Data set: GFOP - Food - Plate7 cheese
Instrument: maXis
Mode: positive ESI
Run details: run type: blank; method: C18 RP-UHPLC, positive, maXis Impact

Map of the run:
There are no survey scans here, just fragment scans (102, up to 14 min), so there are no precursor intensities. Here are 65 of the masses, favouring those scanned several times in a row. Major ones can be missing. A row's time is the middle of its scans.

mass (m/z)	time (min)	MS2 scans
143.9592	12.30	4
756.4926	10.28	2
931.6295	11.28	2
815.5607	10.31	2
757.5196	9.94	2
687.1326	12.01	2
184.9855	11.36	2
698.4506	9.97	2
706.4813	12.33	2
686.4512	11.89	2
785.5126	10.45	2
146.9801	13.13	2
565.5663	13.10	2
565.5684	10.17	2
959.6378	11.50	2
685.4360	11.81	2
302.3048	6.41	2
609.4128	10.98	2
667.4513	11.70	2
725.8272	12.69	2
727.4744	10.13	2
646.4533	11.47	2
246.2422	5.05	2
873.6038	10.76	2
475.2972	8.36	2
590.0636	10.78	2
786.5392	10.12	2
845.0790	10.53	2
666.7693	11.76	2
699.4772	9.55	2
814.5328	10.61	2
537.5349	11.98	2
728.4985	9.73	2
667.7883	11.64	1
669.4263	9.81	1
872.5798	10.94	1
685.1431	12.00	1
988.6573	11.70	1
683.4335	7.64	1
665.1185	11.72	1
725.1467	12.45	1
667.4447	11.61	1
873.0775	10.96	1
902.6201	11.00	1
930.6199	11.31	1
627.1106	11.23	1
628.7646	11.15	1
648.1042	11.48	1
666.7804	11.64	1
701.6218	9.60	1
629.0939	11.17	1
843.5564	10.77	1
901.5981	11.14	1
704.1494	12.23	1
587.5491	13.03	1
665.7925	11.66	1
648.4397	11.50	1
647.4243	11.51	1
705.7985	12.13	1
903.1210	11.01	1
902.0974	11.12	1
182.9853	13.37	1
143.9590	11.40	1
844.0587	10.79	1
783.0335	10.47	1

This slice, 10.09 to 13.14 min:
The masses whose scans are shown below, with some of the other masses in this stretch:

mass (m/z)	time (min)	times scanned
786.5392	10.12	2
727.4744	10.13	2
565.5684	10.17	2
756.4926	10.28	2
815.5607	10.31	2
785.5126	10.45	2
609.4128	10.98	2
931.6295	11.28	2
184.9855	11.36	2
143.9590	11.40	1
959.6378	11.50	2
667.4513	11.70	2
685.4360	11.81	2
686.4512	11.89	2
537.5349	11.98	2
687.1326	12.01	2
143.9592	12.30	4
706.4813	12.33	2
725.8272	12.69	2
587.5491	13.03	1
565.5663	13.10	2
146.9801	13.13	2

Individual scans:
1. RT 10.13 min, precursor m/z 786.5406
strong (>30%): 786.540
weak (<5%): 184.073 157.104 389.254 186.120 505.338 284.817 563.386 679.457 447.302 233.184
Best ion formula, uncertain: C46H77NO7P+. This scan alone may not settle the call.

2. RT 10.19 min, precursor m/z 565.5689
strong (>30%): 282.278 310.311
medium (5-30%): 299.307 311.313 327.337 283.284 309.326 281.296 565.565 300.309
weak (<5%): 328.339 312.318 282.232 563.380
[M+H]+ of C36H72N2O2; a weak lead is N-[2-(hexadecanoylamino)ethyl]octadecanamide, CCCCCCCCCCCCCCCCCC(=O)NCCNC(=O)CCCCCCCCCCCCCCC or something close to it. Likely class: Fatty Acyls.
Chance of each structure for C36H72N2O2 [M+H]+: 43% N-[2-(hexadecanoylamino)ethyl]octadecanamide, CCCCCCCCCCCCCCCCCC(=O)NCCNC(=O)CCCCCCCCCCCCCCC; 57% none of these
Peak formulas, by exact mass: 281.296 C18H37N2+; 282.278 C18H36NO+; 309.326 C20H41N2+; 310.311 C20H40NO+; 327.337 C20H43N2O+; 565.565 precursor

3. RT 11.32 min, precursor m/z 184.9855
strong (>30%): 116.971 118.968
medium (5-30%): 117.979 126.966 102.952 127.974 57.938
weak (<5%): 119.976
Likely inorganic or metal-containing ion.

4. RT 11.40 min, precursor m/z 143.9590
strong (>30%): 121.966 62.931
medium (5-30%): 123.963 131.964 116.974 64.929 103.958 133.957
Likely inorganic or metal-containing ion.

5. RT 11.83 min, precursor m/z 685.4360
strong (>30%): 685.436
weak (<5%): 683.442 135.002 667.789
Best ion formula, uncertain: C42H63NaO4P+. Another ion of the same compound would help confirm this.

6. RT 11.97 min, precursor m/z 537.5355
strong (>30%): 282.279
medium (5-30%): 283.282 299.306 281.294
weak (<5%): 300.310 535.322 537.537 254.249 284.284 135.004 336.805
[M+H]+ of C34H68N2O2; a weak lead is N-[2-(hexadecanoylamino)ethyl]hexadecanamide, CCCCCCCCCCCCCCCC(=O)NCCNC(=O)CCCCCCCCCCCCCCC or something close to it. Likely class: Fatty Acyls.
Peak formulas, by exact mass: 281.294 C18H37N2+; 282.279 C18H36NO+; 299.306 C18H39N2O+; 537.537 precursor

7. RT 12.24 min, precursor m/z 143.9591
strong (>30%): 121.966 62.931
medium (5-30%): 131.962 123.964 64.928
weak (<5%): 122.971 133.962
Likely inorganic or metal-containing ion.

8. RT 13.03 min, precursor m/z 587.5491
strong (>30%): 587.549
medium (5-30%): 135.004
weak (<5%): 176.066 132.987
The ion is C36H72N2NaO2+. Another ion of the same compound would help confirm this.

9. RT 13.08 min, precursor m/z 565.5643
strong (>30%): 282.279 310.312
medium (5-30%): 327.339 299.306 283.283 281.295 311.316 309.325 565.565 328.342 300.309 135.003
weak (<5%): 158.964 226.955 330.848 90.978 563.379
[M+H]+ of C36H72N2O2; a weak lead is N-[2-(hexadecanoylamino)ethyl]octadecanamide, CCCCCCCCCCCCCCCCCC(=O)NCCNC(=O)CCCCCCCCCCCCCCC or something close to it. Likely class: Fatty Acyls.
Peak formulas, by exact mass: 281.295 C18H37N2+; 282.279 C18H36NO+; 299.306 C18H39N2O+; 309.325 C20H41N2+; 310.312 C20H40NO+; 565.565 precursor

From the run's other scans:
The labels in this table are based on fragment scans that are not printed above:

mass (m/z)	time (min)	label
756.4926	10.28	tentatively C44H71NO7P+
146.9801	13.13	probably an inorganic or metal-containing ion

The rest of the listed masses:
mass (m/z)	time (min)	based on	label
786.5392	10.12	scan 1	tentatively C46H77NO7P+
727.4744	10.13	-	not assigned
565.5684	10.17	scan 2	tentatively N-[2-(hexadecanoylamino)ethyl]octadecanamide or an isomer, C36H72N2O2 [M+H]+, usually a lab contaminant
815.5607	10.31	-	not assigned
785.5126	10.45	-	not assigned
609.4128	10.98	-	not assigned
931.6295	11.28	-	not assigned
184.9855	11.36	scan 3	probably an inorganic or metal-containing ion
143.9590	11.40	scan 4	probably an inorganic or metal-containing ion
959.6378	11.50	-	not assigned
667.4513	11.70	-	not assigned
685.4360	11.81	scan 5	tentatively C42H63NaO4P+
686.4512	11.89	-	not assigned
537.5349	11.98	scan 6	tentatively N-[2-(hexadecanoylamino)ethyl]hexadecanamide or an isomer, C34H68N2O2 [M+H]+, usually a lab contaminant
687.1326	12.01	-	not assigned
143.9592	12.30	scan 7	probably an inorganic or metal-containing ion
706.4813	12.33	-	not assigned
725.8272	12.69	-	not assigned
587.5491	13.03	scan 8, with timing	probably [M+Na]+ of the molecule that gives 565.5663 (tentatively N-[2-(hexadecanoylamino)ethyl]octadecanamide or an isomer), usually a lab contaminant
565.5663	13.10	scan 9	tentatively N-[2-(hexadecanoylamino)ethyl]octadecanamide or an isomer, C36H72N2O2 [M+H]+, usually a lab contaminant

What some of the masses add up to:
- At 13.10 min, 2 masses probably come from one molecule, tentatively N-[2-(hexadecanoylamino)ethyl]octadecanamide or an isomer (C36H72N2O2), usually a lab contaminant: 565.5663 [M+H]+ and 587.5491 [M+Na]+.